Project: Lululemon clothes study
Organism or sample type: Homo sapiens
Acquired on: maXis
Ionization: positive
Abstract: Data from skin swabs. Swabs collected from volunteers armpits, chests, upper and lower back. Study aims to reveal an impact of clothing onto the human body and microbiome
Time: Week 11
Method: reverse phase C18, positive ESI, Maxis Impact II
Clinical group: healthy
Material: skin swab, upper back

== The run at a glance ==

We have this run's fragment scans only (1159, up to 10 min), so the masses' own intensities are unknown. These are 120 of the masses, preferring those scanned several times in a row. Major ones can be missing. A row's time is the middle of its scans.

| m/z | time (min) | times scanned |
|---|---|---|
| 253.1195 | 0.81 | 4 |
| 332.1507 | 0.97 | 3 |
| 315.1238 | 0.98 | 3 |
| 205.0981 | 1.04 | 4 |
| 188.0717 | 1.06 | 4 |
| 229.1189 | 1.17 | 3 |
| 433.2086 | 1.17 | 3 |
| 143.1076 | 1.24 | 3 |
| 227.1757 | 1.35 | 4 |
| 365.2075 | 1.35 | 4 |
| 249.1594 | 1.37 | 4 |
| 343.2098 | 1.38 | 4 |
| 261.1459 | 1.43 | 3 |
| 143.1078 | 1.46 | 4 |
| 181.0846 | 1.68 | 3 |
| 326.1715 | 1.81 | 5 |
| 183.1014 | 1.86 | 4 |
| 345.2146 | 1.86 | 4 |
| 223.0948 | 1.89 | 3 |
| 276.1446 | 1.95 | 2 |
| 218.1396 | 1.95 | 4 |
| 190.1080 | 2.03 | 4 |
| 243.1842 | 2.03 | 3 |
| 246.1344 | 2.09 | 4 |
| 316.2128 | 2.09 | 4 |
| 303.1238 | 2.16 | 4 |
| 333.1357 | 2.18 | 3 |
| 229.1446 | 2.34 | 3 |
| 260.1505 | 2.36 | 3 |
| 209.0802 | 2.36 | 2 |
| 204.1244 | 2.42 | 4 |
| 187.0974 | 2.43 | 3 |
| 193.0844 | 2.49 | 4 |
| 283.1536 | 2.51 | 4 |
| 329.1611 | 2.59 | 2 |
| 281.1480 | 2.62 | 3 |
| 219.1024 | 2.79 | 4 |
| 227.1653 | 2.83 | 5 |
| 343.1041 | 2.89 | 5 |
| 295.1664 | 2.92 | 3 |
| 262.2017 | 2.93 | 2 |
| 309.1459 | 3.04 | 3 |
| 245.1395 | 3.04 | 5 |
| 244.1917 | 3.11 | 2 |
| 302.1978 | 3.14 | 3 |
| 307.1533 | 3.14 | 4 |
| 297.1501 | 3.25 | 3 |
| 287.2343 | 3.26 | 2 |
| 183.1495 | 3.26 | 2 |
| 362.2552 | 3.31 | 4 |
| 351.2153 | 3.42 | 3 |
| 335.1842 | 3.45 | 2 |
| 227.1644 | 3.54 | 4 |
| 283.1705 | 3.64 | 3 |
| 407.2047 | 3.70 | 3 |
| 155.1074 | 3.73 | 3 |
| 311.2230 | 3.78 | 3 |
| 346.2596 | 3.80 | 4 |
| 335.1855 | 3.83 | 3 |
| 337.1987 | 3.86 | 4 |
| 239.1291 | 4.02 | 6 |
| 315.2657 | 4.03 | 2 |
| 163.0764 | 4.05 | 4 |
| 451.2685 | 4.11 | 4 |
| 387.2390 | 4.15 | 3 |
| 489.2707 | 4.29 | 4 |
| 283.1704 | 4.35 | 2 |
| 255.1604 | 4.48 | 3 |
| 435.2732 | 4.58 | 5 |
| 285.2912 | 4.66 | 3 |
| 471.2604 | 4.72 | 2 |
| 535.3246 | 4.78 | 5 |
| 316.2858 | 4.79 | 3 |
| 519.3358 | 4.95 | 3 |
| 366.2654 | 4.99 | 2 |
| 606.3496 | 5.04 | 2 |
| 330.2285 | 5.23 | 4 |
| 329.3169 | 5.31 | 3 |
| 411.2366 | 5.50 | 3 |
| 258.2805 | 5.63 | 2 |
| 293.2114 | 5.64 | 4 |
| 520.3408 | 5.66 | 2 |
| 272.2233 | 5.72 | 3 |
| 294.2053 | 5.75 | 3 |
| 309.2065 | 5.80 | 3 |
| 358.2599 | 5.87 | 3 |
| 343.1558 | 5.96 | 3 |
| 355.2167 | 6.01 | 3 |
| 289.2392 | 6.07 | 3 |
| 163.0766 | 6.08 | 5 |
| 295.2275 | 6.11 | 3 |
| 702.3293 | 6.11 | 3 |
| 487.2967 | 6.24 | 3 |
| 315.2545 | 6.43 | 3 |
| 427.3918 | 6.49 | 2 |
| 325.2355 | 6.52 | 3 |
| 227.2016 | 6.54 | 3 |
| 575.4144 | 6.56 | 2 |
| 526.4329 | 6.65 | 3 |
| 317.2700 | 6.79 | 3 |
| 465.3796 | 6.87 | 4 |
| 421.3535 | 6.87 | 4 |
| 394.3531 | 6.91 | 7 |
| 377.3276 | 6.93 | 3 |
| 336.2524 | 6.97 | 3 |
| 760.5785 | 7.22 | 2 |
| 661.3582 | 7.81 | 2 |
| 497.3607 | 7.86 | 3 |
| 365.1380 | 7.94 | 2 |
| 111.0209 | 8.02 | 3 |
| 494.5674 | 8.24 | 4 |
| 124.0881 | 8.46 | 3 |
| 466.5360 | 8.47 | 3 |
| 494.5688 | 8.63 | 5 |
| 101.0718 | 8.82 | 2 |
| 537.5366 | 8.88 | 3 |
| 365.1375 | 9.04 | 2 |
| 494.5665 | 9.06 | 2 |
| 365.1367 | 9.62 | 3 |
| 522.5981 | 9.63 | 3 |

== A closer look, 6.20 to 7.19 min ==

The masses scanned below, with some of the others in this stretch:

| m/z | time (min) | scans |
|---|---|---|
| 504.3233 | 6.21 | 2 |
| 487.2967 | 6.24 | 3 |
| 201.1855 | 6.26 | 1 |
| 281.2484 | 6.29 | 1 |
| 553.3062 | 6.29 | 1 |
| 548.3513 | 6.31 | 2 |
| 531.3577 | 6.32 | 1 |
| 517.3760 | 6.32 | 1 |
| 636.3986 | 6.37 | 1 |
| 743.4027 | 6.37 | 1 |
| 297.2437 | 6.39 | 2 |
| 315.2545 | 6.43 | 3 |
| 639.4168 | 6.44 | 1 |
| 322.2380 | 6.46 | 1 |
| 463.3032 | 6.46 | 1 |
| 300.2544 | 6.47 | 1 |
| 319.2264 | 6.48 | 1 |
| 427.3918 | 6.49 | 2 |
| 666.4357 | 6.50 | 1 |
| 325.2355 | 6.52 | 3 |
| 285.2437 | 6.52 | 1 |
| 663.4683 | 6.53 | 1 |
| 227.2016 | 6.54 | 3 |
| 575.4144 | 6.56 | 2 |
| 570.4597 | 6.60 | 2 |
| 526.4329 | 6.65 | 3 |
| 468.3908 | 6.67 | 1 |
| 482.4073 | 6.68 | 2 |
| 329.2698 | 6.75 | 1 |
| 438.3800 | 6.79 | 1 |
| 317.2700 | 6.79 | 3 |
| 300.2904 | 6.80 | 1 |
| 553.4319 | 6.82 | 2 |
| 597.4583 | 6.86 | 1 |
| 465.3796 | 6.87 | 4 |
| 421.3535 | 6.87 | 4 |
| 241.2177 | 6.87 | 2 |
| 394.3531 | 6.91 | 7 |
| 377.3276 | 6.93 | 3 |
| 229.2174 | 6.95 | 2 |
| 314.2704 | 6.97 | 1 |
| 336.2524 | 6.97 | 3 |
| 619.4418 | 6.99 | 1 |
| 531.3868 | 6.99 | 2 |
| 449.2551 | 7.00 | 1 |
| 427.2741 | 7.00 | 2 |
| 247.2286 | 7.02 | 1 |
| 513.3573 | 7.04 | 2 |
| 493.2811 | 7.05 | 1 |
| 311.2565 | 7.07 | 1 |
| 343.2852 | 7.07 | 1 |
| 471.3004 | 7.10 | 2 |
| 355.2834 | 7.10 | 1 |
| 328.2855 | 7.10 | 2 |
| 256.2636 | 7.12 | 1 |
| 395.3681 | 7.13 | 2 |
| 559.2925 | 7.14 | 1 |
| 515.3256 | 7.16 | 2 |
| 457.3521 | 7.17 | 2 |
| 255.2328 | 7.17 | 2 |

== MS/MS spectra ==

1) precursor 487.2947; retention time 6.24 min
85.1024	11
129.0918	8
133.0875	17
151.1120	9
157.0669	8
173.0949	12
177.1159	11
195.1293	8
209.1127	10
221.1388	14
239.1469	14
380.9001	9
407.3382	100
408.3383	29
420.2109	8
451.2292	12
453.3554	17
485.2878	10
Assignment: [M+H]+ of C22H46O9S; a weak lead is C12-alkyl-5-ethoxy-sulfate, CCCCCCCCCCCCOCCOCCOCCOCCOCCOS(=O)(=O)O or something close to it. Class: Organic sulfuric acids and derivatives. This scan alone may not settle the call.
Peaks:
m/z 85.1024 C6H13+
m/z 129.0918 C7H13O2+
m/z 133.0875 C6H13O3+
m/z 151.1120 C10H15O+
m/z 157.0669 C8H13OS+
m/z 173.0949 C12H13O+
m/z 221.1388 C10H21O5+
m/z 407.3382 C22H47O6+ (SO3 lost)

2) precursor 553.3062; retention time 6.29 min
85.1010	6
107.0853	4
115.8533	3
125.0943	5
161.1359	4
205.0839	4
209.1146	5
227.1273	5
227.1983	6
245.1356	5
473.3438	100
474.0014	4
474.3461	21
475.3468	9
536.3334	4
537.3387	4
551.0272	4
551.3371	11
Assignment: Ion formula probably C24H50NaO10S+. This scan alone may not settle the call.
Ranked candidates for C24H50O10S [M+Na]+:
CCCCCCCCCCCCOCCOCCOCCOCCOCCOCCOS(=O)(=O)O 0.35
something else 0.65
Peaks:
m/z 85.1010 C6H13+
m/z 227.1983 C14H27O2+
m/z 473.3438 C24H50NaO7+ (SO3 lost)

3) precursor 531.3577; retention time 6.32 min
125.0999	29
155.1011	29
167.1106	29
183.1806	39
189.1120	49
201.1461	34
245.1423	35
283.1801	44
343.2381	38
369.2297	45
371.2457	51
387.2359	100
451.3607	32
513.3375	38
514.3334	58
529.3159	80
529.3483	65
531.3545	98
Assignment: Losses from the precursor: NH3 to 514.3334. No formula scored well. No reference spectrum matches.

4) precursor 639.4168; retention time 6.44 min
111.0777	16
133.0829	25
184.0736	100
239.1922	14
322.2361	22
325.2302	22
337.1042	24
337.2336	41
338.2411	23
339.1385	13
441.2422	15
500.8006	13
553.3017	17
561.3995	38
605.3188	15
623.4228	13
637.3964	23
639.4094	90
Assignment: No formula scored well. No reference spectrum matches.

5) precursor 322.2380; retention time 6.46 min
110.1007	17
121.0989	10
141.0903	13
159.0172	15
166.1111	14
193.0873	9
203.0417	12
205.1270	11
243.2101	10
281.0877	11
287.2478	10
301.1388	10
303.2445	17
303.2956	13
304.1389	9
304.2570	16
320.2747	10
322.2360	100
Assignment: Ion formula probably C17H33NNaO3+. This ion alone may not settle the call.

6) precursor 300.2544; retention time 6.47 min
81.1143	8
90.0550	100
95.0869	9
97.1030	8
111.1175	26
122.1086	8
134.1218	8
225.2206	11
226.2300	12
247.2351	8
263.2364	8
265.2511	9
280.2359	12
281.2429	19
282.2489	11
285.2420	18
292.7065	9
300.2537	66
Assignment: Composition C17H34NO3+; not identified further. Class: Carboxylic acids and derivatives.
Ranked candidates for C17H33NO3 [M+H]+:
Ala-C14:0, CCCCCCCCCCCCCC(=O)NC(C)C(=O)O 0.09
2-[methyl(tetradecanoyl)amino]acetic acid, CCCCCCCCCCCCCC(=O)N(C)CC(=O)O 0.04
something else 0.87
Peaks:
m/z 90.0550 C3H8NO2+
m/z 95.0869 C7H11+
m/z 97.1030 C7H13+
m/z 111.1175 C8H15+
m/z 225.2206 C15H29O+ (C2H5NO2 lost)
m/z 300.2537 C17H34NO3+ (precursor)

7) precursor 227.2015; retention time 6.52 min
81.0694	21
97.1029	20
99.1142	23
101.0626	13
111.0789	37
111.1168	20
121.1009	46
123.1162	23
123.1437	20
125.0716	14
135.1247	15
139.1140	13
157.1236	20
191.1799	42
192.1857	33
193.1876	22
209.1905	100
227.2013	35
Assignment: Composition C14H27O2+; not identified further.
Ranked candidates for C14H26O2 [M+H]+:
delta-Tetradecalactone, CCCCCCCCCC1CCCC(=O)O1 0.15
something else 0.85
Peaks:
m/z 81.0694 C6H9+
m/z 97.1029 C7H13+
m/z 111.0789 C7H11O+
m/z 111.1168 C8H15+
m/z 121.1009 C9H13+
m/z 123.1162 C9H15+
m/z 157.1236 C9H17O2+ (C5H10 lost)
m/z 191.1799 C14H23+ (2 H2O lost)
m/z 209.1905 C14H25O+ (H2O lost)
m/z 227.2013 C14H27O2+ (precursor)

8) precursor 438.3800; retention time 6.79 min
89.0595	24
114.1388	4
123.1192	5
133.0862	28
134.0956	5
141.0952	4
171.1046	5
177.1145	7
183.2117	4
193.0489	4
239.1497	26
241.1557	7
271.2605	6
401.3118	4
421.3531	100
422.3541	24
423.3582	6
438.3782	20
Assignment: Likely formula C23H48O6 ([M+NH4]+, ion C23H52NO6+). Class: Organooxygen compounds.
Ranked candidates for C23H48O6 [M+NH4]+:
2-[2-[2-[2-(2-tridecoxyethoxy)ethoxy]ethoxy]ethoxy]ethanol, CCCCCCCCCCCCCOCCOCCOCCOCCOCCO 0.37
CCCCCCCCCCC(C)COCCOCCOCCOCCOCCO (in silico) 0.03
something else 0.60
Peaks:
m/z 183.2117 C13H27+
m/z 239.1497 C10H23O6+
m/z 421.3531 C23H49O6+ (NH3 lost)
m/z 438.3782 C23H52NO6+ (precursor)

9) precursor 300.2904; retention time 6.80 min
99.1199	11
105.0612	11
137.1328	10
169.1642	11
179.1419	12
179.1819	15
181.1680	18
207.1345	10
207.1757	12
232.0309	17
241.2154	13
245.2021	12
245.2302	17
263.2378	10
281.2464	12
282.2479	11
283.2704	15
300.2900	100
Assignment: Ion formula probably C18H38NO2+. This scan alone may not settle the call.

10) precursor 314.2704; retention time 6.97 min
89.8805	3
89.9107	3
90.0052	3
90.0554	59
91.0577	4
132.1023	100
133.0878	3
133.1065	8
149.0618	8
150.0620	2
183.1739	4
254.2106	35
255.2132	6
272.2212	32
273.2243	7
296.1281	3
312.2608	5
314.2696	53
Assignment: Likely formula C18H35NO3 ([M+H]+, ion C18H36NO3+). Class: Carboxylic acids and derivatives.
Ranked candidates for C18H35NO3 [M+H]+:
propan-2-yl 2-[dodecanoyl(methyl)amino]acetate, CCCCCCCCCCCC(=O)N(C)CC(=O)OC(C)C 0.16
something else 0.84
Peaks:
m/z 90.0554 C3H8NO2+
m/z 132.1023 C6H14NO2+
m/z 254.2106 C15H28NO2+ (C3H8O lost)
m/z 272.2212 C15H30NO3+ (C3H6 lost)
m/z 314.2696 C18H36NO3+ (precursor)

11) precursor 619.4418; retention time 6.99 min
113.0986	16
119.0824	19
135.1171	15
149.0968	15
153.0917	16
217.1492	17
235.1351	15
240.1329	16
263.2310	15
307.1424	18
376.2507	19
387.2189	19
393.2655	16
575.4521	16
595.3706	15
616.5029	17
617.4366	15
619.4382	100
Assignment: Ion formula probably C31H64NaO10+. This ion alone may not settle the call.

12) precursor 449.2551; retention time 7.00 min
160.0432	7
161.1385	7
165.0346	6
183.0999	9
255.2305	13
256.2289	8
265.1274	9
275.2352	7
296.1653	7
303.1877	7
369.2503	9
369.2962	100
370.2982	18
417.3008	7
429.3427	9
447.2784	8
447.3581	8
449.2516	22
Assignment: [M+Na]+ of C20H42O7S; probably 2-[2-(2-tetradecoxyethoxy)ethoxy]ethyl hydrogen sulfate, CCCCCCCCCCCCCCOCCOCCOCCOS(=O)(=O)O or a near isomer. Class: Organic sulfuric acids and derivatives. This scan alone may not settle the call.
Peaks:
m/z 255.2305 C16H31O2+
m/z 265.1274 C11H21O7+
m/z 369.2962 C20H42NaO4+ (SO3 lost)
m/z 449.2516 C20H42NaO7S+ (precursor)

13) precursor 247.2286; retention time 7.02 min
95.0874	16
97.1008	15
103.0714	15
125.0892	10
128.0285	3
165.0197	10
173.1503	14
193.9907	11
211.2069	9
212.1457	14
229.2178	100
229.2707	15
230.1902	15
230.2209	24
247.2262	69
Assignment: Ion formula probably C14H31O3+. This scan alone may not settle the call.
Peaks:
m/z 95.0874 C7H11+
m/z 97.1008 C7H13+
m/z 211.2069 C14H27O+ (2 H2O lost)
m/z 229.2178 C14H29O2+ (H2O lost)
m/z 247.2262 C14H31O3+ (precursor)

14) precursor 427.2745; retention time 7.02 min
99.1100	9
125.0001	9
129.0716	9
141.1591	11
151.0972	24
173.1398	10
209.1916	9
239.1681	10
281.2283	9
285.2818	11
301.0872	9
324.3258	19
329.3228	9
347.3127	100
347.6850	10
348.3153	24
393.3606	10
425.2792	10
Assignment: Appears at about the same time as scan 12, and together they fit one molecule, C20H42O7S, as [M+Na]+ there and [M+H]+ here. [M+H]+ of C20H42O7S; probably 2-[2-(2-tetradecoxyethoxy)ethoxy]ethyl hydrogen sulfate, CCCCCCCCCCCCCCOCCOCCOCCOS(=O)(=O)O or a near isomer.
Peaks:
m/z 151.0972 C6H15O4+
m/z 209.1916 C14H25O+
m/z 281.2283 C18H33S+
m/z 285.2818 C18H37O2+
m/z 347.3127 C20H43O4+ (SO3 lost)

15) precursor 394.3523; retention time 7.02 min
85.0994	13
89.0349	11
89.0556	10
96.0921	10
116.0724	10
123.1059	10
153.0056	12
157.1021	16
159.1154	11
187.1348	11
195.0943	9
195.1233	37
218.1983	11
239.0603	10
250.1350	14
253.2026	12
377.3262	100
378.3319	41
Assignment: Likely formula C21H44O5 ([M+NH4]+, ion C21H48NO5+). Class: Organooxygen compounds. This scan alone may not settle the call.
Ranked candidates for C21H44O5 [M+NH4]+:
2-[2-[2-(2-tridecoxyethoxy)ethoxy]ethoxy]ethanol, CCCCCCCCCCCCCOCCOCCOCCOCCO 0.21
2-[2-[2-[2-(11-methyldodecoxy)ethoxy]ethoxy]ethoxy]ethanol, CC(C)CCCCCCCCCCOCCOCCOCCOCCO 0.09
CCCCCCCCCC(C)CCOCCOCCOCCOCCO (in silico) 0.03
something else 0.67
Peaks:
m/z 85.0994 C6H13+
m/z 159.1154 C12H15+
m/z 187.1348 C10H19O3+
m/z 195.1233 C8H19O5+
m/z 377.3262 C21H45O5+ (NH3 lost)

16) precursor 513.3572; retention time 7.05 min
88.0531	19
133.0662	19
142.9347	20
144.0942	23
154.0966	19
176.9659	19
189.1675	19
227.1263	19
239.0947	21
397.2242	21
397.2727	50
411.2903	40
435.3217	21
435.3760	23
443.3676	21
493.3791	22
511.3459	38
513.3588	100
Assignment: Ion formula probably C32H49O5+. Some main peaks are unassigned, so the spectrum may be mixed.

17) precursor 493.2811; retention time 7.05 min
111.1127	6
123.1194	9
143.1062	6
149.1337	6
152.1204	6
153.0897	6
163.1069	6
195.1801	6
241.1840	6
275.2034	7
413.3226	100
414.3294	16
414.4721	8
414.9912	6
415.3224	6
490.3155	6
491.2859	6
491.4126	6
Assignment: [M+Na]+ of C22H46O8S; a weak lead is CCCCCCCCCCCCCCOCCOCCOCCOCCOS(=O)(=O)O or something close to it. Class: Organic sulfuric acids and derivatives. This ion alone may not settle the call.
Peaks:
m/z 143.1062 C8H15O2+
m/z 149.1337 C11H17+
m/z 275.2034 C15H31O2S+
m/z 413.3226 C22H46NaO5+ (SO3 lost)

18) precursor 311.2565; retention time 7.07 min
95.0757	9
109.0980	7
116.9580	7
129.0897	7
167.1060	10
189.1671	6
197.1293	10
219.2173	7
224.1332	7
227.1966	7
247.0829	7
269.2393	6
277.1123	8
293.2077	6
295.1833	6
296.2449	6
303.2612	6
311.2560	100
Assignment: Ion formula probably C19H35O3+. This scan alone may not settle the call.

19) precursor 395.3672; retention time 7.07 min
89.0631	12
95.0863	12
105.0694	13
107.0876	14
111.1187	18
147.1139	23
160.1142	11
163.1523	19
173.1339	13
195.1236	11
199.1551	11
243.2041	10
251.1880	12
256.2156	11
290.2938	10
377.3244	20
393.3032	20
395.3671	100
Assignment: Ion formula probably C29H47+. This scan alone may not settle the call.

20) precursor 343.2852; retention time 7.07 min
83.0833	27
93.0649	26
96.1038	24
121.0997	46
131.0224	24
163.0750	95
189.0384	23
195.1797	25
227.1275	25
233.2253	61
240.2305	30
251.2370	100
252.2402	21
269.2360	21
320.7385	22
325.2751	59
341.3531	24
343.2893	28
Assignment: Tentatively the lipid MG 17:1 (C20H38O4, [M+H]+).

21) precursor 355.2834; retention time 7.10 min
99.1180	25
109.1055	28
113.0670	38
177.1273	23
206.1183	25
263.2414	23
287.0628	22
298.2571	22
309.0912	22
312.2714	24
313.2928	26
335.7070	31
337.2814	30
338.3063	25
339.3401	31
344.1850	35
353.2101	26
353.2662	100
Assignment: By mass alone: 99.1180 C7H15+. No formula scored well. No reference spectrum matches.

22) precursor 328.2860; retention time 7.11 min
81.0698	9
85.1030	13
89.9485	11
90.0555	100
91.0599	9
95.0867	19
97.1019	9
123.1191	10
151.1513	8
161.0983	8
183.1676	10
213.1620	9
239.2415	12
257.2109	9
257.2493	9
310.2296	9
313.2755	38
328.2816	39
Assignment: [M+H]+ of C19H37NO3; a weak lead is Ala-C16:0, CCCCCCCCCCCCCCCC(=O)NC(C)C(=O)O or something close to it. Class: Carboxylic acids and derivatives.
Ranked candidates for C19H37NO3 [M+H]+:
Ala-C16:0, CCCCCCCCCCCCCCCC(=O)NC(C)C(=O)O 0.31
something else 0.69
Peaks:
m/z 81.0698 C6H9+
m/z 85.1030 C6H13+
m/z 90.0555 C3H8NO2+
m/z 95.0867 C7H11+
m/z 97.1019 C7H13+
m/z 257.2109 C15H29O3+ (C4H9N lost)
m/z 257.2493 C16H33O2+ (C3H5NO lost)
m/z 328.2816 C19H38NO3+ (precursor)

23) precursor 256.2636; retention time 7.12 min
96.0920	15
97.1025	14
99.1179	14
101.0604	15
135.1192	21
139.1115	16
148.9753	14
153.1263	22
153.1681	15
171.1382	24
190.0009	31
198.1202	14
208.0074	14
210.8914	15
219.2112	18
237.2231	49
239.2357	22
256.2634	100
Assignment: Ion formula probably C16H34NO+. This scan alone may not settle the call. Some main peaks are unassigned, so the spectrum may be mixed.

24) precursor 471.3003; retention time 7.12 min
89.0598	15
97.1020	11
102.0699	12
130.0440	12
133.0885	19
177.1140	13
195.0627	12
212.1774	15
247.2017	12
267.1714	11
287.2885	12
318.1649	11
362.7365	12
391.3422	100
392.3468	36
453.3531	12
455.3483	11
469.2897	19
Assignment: Elutes with scan 17, and the two masses fit one molecule, C22H46O8S, as [M+Na]+ there and [M+H]+ here. That would make the ion C22H47O8S+.

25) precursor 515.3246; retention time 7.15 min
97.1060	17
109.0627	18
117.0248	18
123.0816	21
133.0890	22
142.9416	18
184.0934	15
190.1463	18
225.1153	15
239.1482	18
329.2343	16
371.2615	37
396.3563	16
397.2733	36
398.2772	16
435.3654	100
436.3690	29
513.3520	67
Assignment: Ion formula probably C24H51O9S+. This scan alone may not settle the call.

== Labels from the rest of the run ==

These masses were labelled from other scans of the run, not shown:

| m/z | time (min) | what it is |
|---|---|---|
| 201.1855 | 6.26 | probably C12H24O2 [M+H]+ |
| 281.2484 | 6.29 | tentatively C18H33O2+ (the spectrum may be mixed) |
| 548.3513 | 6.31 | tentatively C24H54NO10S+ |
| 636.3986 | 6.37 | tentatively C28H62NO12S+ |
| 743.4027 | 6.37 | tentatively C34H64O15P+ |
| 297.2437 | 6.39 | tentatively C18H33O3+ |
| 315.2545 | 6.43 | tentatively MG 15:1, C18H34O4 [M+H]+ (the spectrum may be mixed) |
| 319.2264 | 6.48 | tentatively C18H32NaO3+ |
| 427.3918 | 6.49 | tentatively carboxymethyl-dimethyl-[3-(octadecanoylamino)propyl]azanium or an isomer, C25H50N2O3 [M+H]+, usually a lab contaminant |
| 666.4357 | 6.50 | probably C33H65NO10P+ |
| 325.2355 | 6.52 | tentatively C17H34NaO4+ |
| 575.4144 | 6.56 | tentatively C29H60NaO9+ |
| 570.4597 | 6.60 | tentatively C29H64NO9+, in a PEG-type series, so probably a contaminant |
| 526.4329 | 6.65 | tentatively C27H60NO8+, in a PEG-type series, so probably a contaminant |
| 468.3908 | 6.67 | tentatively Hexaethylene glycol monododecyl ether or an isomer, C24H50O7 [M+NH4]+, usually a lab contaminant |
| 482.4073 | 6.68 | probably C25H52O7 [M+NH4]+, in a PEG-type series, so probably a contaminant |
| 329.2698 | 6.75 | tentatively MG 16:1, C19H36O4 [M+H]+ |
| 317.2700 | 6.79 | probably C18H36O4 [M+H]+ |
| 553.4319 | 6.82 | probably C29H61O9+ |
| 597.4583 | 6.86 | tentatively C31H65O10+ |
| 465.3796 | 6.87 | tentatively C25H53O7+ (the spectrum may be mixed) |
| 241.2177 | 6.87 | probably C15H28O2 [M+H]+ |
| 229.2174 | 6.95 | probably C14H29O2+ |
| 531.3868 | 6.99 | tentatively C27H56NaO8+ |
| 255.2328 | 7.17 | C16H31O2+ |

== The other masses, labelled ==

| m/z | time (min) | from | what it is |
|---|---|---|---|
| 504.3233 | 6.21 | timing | probably [M+NH4]+ of the molecule that gives 487.2967 (tentatively C12-alkyl-5-ethoxy-sulfate or an isomer), usually a lab contaminant |
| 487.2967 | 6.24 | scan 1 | tentatively C12-alkyl-5-ethoxy-sulfate or an isomer, C22H46O9S [M+H]+, usually a lab contaminant |
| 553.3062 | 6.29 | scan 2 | tentatively C24H50NaO10S+ |
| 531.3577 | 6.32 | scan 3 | unlabelled |
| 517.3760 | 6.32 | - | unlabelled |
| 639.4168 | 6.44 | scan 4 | unlabelled |
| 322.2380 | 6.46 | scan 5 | tentatively C17H33NNaO3+ |
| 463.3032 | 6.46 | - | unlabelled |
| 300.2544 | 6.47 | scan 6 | C17H34NO3+ |
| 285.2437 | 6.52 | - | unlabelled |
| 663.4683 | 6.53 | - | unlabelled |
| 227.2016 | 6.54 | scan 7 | C14H27O2+ |
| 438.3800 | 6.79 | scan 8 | probably C23H48O6 [M+NH4]+, in a PEG-type series, so probably a contaminant |
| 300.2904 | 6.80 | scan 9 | tentatively C18H38NO2+ |
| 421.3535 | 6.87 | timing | probably [M+H]+ of the molecule that gives 438.3800 (C23H48O6), in a PEG-type series, so probably a contaminant |
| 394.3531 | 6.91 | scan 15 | probably C21H44O5 [M+NH4]+, in a PEG-type series, so probably a contaminant |
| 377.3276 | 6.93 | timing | probably [M+H]+ of the molecule that gives 394.3531 (C21H44O5), in a PEG-type series, so probably a contaminant |
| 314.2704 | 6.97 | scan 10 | probably C18H35NO3 [M+H]+ |
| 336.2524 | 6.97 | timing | probably [M+Na]+ of the molecule that gives 314.2704 (C18H35NO3) |
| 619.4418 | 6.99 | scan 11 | tentatively C31H64NaO10+ |
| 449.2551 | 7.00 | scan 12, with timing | probably [M+Na]+ of the molecule that gives 427.2741 (C20H42O7S), usually a lab contaminant |
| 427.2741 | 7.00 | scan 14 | likely 2-[2-(2-tetradecoxyethoxy)ethoxy]ethyl hydrogen sulfate or an isomer, C20H42O7S [M+H]+, usually a lab contaminant |
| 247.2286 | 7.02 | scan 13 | tentatively C14H31O3+ |
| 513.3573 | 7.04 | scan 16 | tentatively C32H49O5+ (the spectrum may be mixed) |
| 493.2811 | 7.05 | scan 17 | tentatively CCCCCCCCCCCCCCOCCOCCOCCOCCOS(=O)(=O)O or an isomer, C22H46O8S [M+Na]+, usually a lab contaminant |
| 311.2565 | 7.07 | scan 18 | tentatively C19H35O3+ |
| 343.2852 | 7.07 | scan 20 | tentatively MG 17:1, C20H38O4 [M+H]+ |
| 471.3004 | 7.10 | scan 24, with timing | probably [M+H]+ of the molecule that gives 493.2811 (tentatively CCCCCCCCCCCCCCOCCOCCOCCOCCOS(=O)(=O)O or an isomer), usually a lab contaminant |
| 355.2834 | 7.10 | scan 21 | unlabelled |
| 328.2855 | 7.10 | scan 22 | tentatively Ala-C16:0 or an isomer, C19H37NO3 [M+H]+ |
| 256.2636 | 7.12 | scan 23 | tentatively C16H34NO+ (the spectrum may be mixed) |
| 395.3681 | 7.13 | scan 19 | tentatively C29H47+ |
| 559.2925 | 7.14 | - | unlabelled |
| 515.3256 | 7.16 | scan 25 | tentatively C24H51O9S+ |
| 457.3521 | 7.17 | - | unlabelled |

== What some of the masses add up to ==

- At 6.24 min, 2 masses probably come from one molecule, tentatively C12-alkyl-5-ethoxy-sulfate or an isomer (C22H46O9S), usually a lab contaminant: 487.2967 [M+H]+ and 504.3233 [M+NH4]+.
- At 6.79 min, 2 masses probably come from one molecule, C23H48O6, in a PEG-type series, so probably a contaminant: 438.3800 [M+NH4]+ and 421.3535 [M+H]+.
- At 6.91 min, 2 masses probably come from one molecule, C21H44O5, in a PEG-type series, so probably a contaminant: 394.3531 [M+NH4]+ and 377.3276 [M+H]+.
- At 6.97 min, 2 masses probably come from one molecule, C18H35NO3: 314.2704 [M+H]+ and 336.2524 [M+Na]+.
- At 7.00 min, 2 masses probably come from one molecule, likely 2-[2-(2-tetradecoxyethoxy)ethoxy]ethyl hydrogen sulfate or an isomer (C20H42O7S), usually a lab contaminant: 427.2741 [M+H]+ and 449.2551 [M+Na]+.
- At 7.05 min, 2 masses probably come from one molecule, tentatively CCCCCCCCCCCCCCOCCOCCOCCOCCOS(=O)(=O)O or an isomer (C22H46O8S), usually a lab contaminant: 493.2811 [M+Na]+ and 471.3004 [M+H]+.